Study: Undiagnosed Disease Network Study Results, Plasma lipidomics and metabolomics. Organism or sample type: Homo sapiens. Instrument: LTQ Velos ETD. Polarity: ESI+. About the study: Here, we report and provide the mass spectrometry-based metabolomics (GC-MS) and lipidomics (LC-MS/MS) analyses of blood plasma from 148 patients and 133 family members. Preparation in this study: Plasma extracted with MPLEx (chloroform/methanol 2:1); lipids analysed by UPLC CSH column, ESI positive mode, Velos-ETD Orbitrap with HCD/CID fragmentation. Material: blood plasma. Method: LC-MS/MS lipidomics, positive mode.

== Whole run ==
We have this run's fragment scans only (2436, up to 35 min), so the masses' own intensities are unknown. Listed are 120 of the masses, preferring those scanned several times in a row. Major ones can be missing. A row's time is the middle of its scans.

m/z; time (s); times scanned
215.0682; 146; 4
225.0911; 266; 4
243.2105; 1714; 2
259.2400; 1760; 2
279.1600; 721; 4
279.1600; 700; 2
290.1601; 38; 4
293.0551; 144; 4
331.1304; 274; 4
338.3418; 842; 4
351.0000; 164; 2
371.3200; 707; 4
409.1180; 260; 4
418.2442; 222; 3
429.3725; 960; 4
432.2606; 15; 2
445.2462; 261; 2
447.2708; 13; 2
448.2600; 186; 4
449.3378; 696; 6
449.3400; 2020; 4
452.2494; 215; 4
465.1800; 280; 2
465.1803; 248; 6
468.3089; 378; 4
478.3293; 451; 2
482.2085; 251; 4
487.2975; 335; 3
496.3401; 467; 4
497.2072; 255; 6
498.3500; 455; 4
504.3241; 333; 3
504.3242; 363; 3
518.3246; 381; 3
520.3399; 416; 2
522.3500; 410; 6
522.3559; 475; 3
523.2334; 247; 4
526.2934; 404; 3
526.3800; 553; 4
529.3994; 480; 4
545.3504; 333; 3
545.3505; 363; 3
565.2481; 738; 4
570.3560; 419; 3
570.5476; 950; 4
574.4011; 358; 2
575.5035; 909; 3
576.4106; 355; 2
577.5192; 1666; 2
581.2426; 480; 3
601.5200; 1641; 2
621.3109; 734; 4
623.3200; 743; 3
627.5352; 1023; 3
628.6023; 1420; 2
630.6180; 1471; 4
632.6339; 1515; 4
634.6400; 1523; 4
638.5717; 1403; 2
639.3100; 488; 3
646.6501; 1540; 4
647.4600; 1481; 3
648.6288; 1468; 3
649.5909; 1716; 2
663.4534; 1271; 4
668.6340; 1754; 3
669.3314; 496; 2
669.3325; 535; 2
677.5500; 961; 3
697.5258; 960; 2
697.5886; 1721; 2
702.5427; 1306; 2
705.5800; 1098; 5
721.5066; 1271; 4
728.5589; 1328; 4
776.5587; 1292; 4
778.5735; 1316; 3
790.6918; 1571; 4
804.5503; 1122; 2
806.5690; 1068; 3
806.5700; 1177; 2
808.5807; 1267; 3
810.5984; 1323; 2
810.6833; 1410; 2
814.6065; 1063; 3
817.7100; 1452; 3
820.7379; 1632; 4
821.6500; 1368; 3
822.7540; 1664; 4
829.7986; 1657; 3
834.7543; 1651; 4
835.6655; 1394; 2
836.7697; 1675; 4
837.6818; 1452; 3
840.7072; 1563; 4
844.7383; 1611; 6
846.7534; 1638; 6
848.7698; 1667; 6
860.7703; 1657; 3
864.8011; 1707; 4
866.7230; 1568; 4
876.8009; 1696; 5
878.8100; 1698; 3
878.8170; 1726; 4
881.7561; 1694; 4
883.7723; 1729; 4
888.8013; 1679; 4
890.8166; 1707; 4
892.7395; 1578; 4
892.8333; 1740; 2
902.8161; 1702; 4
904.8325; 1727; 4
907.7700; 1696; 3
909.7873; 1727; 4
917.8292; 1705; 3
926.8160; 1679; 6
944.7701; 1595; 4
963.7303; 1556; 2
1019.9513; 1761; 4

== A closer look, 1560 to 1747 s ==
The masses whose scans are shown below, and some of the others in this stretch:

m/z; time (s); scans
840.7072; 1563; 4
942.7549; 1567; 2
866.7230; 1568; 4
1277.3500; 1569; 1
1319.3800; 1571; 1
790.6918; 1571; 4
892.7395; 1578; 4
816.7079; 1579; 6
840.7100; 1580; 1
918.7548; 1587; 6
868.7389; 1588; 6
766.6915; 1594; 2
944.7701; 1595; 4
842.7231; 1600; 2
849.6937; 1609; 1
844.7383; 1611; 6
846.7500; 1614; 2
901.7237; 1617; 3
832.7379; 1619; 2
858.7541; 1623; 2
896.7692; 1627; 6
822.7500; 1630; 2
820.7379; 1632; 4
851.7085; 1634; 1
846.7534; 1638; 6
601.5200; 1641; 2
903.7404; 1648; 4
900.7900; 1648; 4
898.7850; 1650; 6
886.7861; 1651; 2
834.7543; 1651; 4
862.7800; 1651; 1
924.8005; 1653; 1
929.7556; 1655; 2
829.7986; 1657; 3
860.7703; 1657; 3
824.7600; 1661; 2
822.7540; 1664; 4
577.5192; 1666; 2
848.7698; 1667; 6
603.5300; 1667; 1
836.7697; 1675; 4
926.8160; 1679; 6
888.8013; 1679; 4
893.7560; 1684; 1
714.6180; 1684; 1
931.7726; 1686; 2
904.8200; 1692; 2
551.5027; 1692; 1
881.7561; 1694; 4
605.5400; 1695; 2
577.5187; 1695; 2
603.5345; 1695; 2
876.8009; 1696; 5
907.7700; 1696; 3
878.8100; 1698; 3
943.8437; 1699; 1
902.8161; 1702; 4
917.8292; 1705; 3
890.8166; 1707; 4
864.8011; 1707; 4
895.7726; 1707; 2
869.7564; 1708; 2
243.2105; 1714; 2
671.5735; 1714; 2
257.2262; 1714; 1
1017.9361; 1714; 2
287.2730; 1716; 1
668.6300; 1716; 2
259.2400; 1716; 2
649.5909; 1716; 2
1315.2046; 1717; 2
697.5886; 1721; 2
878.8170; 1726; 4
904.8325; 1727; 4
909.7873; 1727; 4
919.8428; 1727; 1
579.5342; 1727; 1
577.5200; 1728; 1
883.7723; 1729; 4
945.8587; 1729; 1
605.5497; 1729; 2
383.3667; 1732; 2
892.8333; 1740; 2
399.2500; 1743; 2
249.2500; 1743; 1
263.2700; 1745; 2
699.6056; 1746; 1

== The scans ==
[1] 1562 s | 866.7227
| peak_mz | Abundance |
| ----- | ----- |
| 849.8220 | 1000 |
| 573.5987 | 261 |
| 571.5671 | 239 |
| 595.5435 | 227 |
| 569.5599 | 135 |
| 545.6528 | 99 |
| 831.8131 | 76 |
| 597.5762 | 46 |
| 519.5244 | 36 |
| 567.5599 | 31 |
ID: Tentative composition C55H96NO6+. Some main peaks are unassigned, so the spectrum may be mixed.

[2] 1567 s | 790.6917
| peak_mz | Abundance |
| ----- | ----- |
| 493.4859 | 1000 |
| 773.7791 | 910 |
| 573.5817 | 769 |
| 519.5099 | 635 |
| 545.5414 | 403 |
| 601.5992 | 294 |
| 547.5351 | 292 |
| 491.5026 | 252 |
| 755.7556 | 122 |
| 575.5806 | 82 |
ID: Tentative composition C49H92NO6+. A better scan would help confirm this.

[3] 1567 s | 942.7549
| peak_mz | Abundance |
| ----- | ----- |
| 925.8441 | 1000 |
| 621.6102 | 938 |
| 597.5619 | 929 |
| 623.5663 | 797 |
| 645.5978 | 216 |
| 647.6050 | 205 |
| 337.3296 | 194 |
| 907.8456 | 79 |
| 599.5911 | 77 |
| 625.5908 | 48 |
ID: Tentative composition C61H100NO6+.

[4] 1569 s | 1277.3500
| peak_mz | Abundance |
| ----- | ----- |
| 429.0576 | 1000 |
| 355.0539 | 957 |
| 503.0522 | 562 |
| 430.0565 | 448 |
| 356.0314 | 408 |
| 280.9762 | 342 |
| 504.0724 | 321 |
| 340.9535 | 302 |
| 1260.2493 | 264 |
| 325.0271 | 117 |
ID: Reads as siloxane background ion. A better scan would help confirm this.

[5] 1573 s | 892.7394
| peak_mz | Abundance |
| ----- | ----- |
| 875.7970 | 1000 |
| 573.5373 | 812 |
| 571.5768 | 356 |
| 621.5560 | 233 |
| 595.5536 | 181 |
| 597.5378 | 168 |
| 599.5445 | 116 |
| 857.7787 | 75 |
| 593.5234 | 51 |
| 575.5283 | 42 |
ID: Tentative composition C57H98NO6+.

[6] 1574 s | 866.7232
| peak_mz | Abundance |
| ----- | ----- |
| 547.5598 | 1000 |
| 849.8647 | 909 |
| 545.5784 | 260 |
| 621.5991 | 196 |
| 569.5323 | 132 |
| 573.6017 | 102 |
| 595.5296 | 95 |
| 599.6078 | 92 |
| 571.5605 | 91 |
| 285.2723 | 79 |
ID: Tentative composition C55H96NO6+. A better scan would help confirm this. Some main peaks are unassigned, so the spectrum may be mixed.

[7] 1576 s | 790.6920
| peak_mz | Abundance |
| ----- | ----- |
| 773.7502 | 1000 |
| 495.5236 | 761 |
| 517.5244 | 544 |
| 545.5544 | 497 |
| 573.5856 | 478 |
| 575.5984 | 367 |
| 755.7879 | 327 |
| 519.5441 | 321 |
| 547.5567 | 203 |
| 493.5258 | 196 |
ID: Tentative composition C49H92NO6+. A better scan would help confirm this.

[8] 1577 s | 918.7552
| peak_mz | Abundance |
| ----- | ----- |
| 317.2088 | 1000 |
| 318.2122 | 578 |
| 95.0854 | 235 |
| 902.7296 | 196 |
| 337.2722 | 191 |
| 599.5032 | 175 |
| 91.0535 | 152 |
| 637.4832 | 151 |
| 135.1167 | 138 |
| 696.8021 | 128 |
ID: The ion is C59H100NO6+.

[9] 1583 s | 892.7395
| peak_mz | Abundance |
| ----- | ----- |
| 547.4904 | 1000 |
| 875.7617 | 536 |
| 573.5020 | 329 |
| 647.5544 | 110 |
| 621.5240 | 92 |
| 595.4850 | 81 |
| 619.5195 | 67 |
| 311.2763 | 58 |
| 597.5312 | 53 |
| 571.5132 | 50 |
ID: Ion C57H98NO6+, likely [M+NH4]+ of C57H94O6; structure open. A better scan would help confirm this.
Peak formulas, by exact mass:
  547.4904 C39H63O+
  573.5020 C41H65O+
  621.5240 C42H69O3+

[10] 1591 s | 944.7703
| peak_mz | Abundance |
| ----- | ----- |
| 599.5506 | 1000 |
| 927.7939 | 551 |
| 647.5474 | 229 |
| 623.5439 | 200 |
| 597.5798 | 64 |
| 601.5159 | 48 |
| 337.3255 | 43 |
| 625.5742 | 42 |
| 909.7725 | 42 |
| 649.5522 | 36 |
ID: Tentative composition C61H102NO6+.
Peak formulas, by exact mass:
  597.5798 C38H77O4+
  647.5474 C40H73NO5+•

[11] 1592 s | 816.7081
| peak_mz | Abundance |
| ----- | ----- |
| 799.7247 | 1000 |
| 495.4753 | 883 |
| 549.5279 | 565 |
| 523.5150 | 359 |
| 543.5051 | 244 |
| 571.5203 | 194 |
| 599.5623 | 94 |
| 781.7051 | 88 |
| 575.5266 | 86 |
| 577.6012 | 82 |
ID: Tentative composition C51H94NO6+. A better scan would help confirm this.
Peak formulas, by exact mass:
  495.4753 C32H63O3+
  575.5266 C34H71O6+
  599.5623 C37H75O5+

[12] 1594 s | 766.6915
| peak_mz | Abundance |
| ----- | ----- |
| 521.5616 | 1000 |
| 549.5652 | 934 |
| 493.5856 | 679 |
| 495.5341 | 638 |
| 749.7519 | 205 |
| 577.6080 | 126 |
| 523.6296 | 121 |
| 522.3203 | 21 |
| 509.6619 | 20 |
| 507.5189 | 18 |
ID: Tentative composition C47H92NO6+. A better scan would help confirm this.

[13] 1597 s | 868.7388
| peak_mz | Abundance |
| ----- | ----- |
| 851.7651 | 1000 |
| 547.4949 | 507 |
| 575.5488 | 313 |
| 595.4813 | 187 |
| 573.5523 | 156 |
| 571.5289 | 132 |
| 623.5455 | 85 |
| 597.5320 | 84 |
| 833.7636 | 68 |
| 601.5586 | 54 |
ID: Tentative composition C55H98NO6+.

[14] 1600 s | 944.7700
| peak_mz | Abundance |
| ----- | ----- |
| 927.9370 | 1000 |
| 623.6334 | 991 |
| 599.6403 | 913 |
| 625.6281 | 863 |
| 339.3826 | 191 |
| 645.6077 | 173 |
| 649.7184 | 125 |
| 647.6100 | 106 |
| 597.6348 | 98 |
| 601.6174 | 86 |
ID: Tentative composition C61H102NO6+. Class: Glycerolipids.
Peak formulas, by exact mass:
  597.6348 C43H81+
  623.6334 C41H83O3+
  625.6281 C44H81O+
  645.6077 C42H79NO3+•
  647.6100 C46H79O+

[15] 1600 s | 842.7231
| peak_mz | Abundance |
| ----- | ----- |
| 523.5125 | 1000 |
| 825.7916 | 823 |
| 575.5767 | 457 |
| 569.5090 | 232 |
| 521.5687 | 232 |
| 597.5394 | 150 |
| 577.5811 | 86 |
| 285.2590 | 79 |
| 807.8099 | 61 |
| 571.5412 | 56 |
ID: Tentative composition C53H96NO6+. Class: Glycerolipids.
Peak formulas, by exact mass:
  285.2590 C21H33+
  521.5687 C36H73O+
  523.5125 C37H65N+•
  575.5767 C39H75O2+

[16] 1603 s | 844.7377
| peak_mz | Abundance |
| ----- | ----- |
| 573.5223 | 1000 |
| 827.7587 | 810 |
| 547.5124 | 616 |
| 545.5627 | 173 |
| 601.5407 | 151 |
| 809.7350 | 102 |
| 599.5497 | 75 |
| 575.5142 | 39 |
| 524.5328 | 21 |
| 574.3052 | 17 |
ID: The ion is C53H98NO6+. A better scan would help confirm this.

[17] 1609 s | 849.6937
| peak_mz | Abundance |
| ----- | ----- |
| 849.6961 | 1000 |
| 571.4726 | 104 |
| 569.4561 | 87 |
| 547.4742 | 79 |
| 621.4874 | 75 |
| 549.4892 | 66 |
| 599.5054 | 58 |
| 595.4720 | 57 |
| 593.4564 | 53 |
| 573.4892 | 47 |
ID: Ion C53H94NaO6+, likely [M+Na]+ of C53H94O6; structure open.
Peak formulas, by exact mass:
  547.4742 C35H63O4+
  549.4892 C35H65O4+
  593.4564 C37H62NaO4+
  599.5054 C39H67O4+
  621.4874 C39H66NaO4+
  849.6961 precursor

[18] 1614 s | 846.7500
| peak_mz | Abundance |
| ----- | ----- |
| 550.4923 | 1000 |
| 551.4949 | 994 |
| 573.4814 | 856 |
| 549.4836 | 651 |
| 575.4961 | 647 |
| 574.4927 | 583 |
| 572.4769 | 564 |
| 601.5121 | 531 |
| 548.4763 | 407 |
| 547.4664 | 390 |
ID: Tentative composition C53H98NO6+. The selected precursor is its M+2 isotope peak.

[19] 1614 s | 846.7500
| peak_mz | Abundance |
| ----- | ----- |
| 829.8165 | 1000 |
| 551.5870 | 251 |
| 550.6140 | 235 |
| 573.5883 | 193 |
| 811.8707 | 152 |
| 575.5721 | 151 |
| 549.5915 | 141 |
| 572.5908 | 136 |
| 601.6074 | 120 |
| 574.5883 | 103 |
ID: Tentative composition C53H98NO6+. The selected precursor is its M+2 isotope peak.

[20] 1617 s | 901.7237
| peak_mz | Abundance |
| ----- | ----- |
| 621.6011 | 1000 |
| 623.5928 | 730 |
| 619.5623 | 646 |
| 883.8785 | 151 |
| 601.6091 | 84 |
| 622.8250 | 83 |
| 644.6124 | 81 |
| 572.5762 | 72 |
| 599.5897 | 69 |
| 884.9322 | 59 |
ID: Ion C57H98NaO6+, likely [M+Na]+ of C57H98O6; structure open. Class: Glycerolipids. A better scan would help confirm this.
Peak formulas, by exact mass:
  619.5623 C38H76NaO4+
  621.6011 C44H77O+

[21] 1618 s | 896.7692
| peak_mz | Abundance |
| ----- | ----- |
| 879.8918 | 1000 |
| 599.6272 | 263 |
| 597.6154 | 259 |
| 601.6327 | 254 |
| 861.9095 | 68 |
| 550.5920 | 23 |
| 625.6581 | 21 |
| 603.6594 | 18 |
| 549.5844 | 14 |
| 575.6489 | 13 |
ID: Tentative composition C57H102NO6+. Some main peaks are unassigned, so the spectrum may be mixed.

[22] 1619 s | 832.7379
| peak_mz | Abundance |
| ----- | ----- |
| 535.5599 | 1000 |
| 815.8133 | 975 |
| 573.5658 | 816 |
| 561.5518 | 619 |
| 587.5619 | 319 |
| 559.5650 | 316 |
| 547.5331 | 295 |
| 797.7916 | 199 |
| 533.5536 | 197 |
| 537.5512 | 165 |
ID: Tentative composition C52H98NO6+. A better scan would help confirm this.

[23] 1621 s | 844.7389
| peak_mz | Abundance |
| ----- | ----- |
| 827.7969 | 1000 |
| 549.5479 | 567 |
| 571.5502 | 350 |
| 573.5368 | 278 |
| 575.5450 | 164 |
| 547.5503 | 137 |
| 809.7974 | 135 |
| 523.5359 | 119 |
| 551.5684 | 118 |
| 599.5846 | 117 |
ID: Comes out with scan 17, and the two masses fit one molecule, C53H94O6, as [M+Na]+ there and [M+NH4]+ here. The ion is then C53H98NO6+.

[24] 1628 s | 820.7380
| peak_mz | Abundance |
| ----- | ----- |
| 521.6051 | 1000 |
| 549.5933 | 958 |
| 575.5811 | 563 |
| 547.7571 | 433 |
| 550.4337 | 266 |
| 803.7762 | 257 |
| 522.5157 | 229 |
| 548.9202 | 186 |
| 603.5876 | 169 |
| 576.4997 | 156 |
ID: Tentative composition C51H98NO6+. A better scan would help confirm this.

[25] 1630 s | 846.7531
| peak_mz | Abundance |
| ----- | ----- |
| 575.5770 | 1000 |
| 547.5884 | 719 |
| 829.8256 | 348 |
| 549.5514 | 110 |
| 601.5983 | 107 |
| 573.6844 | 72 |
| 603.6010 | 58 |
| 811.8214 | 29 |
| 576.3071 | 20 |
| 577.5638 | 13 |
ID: The ion is C53H100NO6+. A better scan would help confirm this.

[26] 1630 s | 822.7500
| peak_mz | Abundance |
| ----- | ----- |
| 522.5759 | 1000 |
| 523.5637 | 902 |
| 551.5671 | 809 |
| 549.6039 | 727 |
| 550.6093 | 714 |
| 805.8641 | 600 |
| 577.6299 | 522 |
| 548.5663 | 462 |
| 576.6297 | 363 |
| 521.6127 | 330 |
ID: Tentative composition C51H100NO6+. A better scan would help confirm this.

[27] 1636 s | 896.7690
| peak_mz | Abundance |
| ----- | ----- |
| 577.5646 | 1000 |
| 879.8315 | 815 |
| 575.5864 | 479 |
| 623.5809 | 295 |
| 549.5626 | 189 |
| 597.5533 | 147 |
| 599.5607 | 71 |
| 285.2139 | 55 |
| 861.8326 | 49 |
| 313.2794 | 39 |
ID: Tentative composition C57H102NO6+.

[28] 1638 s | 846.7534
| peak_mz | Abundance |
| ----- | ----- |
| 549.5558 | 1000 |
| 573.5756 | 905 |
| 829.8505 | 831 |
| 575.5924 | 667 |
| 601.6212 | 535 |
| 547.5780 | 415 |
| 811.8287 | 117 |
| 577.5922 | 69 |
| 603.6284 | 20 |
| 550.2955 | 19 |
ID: The ion is C53H100NO6+. A better scan would help confirm this.

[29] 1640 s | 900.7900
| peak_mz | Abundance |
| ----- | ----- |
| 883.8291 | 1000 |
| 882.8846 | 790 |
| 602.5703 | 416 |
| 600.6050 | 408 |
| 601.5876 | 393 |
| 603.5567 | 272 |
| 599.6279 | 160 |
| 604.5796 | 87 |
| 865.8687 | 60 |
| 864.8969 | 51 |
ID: Tentative composition C57H104NO6+. The selected precursor is its M+2 isotope peak.

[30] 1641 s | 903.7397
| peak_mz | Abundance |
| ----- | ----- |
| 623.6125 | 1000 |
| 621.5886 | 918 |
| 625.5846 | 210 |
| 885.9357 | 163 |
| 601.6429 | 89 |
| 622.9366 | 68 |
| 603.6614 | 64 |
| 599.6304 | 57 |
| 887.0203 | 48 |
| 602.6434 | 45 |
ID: The ion is C57H100NaO6+. A better scan would help confirm this.

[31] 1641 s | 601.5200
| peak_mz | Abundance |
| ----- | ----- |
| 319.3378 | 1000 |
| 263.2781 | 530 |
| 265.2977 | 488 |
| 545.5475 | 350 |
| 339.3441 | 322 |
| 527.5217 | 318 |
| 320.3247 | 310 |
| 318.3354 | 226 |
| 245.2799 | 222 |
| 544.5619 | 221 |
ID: Tentative composition C39H69O4+. A better scan would help confirm this.

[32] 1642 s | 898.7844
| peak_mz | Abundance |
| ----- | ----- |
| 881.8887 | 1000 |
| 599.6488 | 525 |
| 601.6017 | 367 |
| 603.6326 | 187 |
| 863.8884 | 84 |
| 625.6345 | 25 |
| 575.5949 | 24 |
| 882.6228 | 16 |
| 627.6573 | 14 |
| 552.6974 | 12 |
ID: The ion is C57H104NO6+. A better scan would help confirm this.

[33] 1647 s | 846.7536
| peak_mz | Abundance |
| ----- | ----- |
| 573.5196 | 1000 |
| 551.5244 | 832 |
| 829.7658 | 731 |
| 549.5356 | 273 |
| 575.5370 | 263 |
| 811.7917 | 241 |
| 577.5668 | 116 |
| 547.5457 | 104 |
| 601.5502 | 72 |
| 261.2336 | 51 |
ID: Tentative composition C53H100NO6+.

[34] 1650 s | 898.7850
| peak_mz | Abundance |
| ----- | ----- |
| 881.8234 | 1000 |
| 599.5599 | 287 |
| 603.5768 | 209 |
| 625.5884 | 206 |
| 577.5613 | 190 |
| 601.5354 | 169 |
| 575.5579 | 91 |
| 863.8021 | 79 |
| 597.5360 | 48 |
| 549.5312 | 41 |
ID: Tentative composition C57H104NO6+.

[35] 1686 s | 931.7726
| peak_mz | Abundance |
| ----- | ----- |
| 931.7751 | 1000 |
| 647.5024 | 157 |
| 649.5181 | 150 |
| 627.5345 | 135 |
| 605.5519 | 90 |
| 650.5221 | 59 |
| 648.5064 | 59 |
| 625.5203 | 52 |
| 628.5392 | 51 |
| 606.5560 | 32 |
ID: Tentative composition C59H104NaO6+.
Peak formulas, by exact mass:
  647.5024 C41H68NaO4+
  931.7751 precursor

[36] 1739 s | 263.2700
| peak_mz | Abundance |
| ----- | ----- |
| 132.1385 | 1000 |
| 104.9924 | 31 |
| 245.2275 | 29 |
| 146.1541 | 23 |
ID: Tentative composition C14H35N2O2+.
Peak formulas, by exact mass:
  132.1385 C7H18NO+

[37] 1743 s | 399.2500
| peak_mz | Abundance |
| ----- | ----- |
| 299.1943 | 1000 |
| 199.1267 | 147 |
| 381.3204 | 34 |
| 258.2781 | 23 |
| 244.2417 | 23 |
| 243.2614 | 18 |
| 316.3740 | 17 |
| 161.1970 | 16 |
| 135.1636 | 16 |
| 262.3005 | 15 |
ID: Tentative composition C18H40O7P+. A better scan would help confirm this. Some main peaks are unassigned, so the spectrum may be mixed.

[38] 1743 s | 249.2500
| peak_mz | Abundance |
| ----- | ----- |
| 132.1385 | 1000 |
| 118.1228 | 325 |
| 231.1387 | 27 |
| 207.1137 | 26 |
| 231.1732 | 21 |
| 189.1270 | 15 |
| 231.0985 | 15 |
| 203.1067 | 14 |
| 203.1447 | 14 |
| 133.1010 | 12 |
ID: No confident formula. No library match.

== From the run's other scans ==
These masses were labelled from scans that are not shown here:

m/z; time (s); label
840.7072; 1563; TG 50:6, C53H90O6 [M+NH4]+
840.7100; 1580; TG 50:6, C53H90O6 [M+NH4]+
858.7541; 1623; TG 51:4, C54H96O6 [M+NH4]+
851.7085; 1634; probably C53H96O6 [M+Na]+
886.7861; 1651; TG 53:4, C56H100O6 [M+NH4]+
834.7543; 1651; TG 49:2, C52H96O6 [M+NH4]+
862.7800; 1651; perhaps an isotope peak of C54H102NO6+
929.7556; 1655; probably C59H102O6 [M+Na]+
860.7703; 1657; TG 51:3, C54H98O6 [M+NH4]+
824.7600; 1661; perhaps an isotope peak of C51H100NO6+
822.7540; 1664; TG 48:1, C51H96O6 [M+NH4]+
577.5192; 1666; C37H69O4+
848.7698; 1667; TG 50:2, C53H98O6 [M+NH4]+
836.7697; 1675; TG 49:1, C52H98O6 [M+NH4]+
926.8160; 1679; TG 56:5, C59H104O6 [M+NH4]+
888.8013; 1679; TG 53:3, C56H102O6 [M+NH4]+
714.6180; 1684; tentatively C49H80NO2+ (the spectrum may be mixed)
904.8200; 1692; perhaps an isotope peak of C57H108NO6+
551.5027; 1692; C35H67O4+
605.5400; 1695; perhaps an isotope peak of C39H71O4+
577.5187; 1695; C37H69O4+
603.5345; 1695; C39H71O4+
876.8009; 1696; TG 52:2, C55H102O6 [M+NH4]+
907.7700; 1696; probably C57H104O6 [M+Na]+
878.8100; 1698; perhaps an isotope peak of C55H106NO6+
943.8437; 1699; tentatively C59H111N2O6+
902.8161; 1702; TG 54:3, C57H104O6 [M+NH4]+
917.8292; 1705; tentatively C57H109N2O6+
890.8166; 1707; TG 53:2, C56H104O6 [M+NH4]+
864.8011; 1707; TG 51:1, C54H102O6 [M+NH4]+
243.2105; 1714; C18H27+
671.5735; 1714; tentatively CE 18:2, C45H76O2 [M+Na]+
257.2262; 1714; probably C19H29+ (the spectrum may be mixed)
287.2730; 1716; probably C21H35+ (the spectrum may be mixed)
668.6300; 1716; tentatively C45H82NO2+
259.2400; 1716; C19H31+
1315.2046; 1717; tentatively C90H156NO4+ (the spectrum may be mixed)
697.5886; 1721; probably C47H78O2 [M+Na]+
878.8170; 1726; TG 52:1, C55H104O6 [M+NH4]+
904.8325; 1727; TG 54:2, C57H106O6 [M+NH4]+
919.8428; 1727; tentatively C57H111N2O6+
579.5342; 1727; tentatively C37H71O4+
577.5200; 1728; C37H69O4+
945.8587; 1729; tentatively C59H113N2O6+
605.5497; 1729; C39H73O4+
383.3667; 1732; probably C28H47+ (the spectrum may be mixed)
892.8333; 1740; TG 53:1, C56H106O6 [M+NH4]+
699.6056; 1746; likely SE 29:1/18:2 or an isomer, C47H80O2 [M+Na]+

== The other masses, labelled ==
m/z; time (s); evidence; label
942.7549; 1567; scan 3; tentatively C61H100NO6+
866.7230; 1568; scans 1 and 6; tentatively C55H96NO6+ (the spectrum may be mixed)
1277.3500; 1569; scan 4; probably a siloxane background ion
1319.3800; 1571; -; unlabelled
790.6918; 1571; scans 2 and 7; tentatively C49H92NO6+
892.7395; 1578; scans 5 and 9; probably C57H94O6 [M+NH4]+
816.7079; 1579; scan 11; tentatively C51H94NO6+
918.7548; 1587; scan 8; probably C59H100NO6+
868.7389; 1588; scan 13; tentatively C55H98NO6+
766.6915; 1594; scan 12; tentatively C47H92NO6+
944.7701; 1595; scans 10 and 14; tentatively C61H102NO6+
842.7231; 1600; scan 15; tentatively C53H96NO6+
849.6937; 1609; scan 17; probably C53H94O6 [M+Na]+
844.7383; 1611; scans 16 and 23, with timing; probably [M+NH4]+ of the molecule that gives 849.6937 (C53H94O6)
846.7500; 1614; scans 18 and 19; perhaps an isotope peak of C53H98NO6+
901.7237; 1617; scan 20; probably C57H98O6 [M+Na]+
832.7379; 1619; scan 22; tentatively C52H98NO6+
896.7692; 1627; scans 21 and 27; tentatively C57H102NO6+ (the spectrum may be mixed)
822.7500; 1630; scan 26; tentatively C51H100NO6+
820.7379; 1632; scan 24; tentatively C51H98NO6+
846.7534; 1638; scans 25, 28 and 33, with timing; probably [M+NH4]+ of the molecule that gives 851.7085 (C53H96O6)
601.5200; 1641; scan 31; tentatively C39H69O4+
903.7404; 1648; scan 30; probably C57H100NaO6+
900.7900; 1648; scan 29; perhaps an isotope peak of C57H104NO6+
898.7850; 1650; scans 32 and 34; probably C57H104NO6+
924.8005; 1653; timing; probably [M+NH4]+ of the molecule that gives 929.7556 (C59H102O6)
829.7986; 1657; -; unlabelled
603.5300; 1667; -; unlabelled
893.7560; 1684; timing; probably [M+Na]+ of the molecule that gives 888.8013 (TG 53:3)
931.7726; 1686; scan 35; tentatively C59H104NaO6+
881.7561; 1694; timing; probably [M+Na]+ of the molecule that gives 876.8009 (TG 52:2)
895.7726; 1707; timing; probably [M+Na]+ of the molecule that gives 890.8166 (TG 53:2)
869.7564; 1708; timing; probably [M+Na]+ of the molecule that gives 864.8011 (TG 51:1)
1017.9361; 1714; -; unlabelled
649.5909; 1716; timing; probably [M+H]+ of the molecule that gives 671.5735 (tentatively CE 18:2)
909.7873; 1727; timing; probably [M+Na]+ of the molecule that gives 904.8325 (TG 54:2)
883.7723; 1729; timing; probably [M+Na]+ of the molecule that gives 878.8170 (TG 52:1)
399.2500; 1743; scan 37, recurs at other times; tentatively C18H40O7P+ (the spectrum may be mixed) (perhaps background, or a peak's tail)
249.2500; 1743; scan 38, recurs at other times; unlabelled (perhaps background, or a peak's tail)
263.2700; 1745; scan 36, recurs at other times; tentatively C14H35N2O2+ (perhaps background, or a peak's tail)

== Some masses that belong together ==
- At 1609 s, 2 masses probably come from one molecule, C53H94O6: 849.6937 [M+Na]+ and 844.7383 [M+NH4]+.
- At 1634 s, 2 masses probably come from one molecule, C53H96O6: 851.7085 [M+Na]+ and 846.7534 [M+NH4]+.
- At 1655 s, 2 masses probably come from one molecule, C59H102O6: 929.7556 [M+Na]+ and 924.8005 [M+NH4]+.
- At 1679 s, 2 masses probably come from one molecule, TG 53:3 (C56H102O6): 888.8013 [M+NH4]+ and 893.7560 [M+Na]+.
- At 1696 s, 2 masses probably come from one molecule, TG 52:2 (C55H102O6): 876.8009 [M+NH4]+ and 881.7561 [M+Na]+.
- At 1707 s, 2 masses probably come from one molecule, TG 53:2 (C56H104O6): 890.8166 [M+NH4]+ and 895.7726 [M+Na]+.
- At 1707 s, 2 masses probably come from one molecule, TG 51:1 (C54H102O6): 864.8011 [M+NH4]+ and 869.7564 [M+Na]+.
- At 1714 s, 2 masses probably come from one molecule, tentatively CE 18:2 (C45H76O2): 671.5735 [M+Na]+ and 649.5909 [M+H]+.
- At 1726 s, 2 masses probably come from one molecule, TG 52:1 (C55H104O6): 878.8170 [M+NH4]+ and 883.7723 [M+Na]+.
- At 1727 s, 2 masses probably come from one molecule, TG 54:2 (C57H106O6): 904.8325 [M+NH4]+ and 909.7873 [M+Na]+.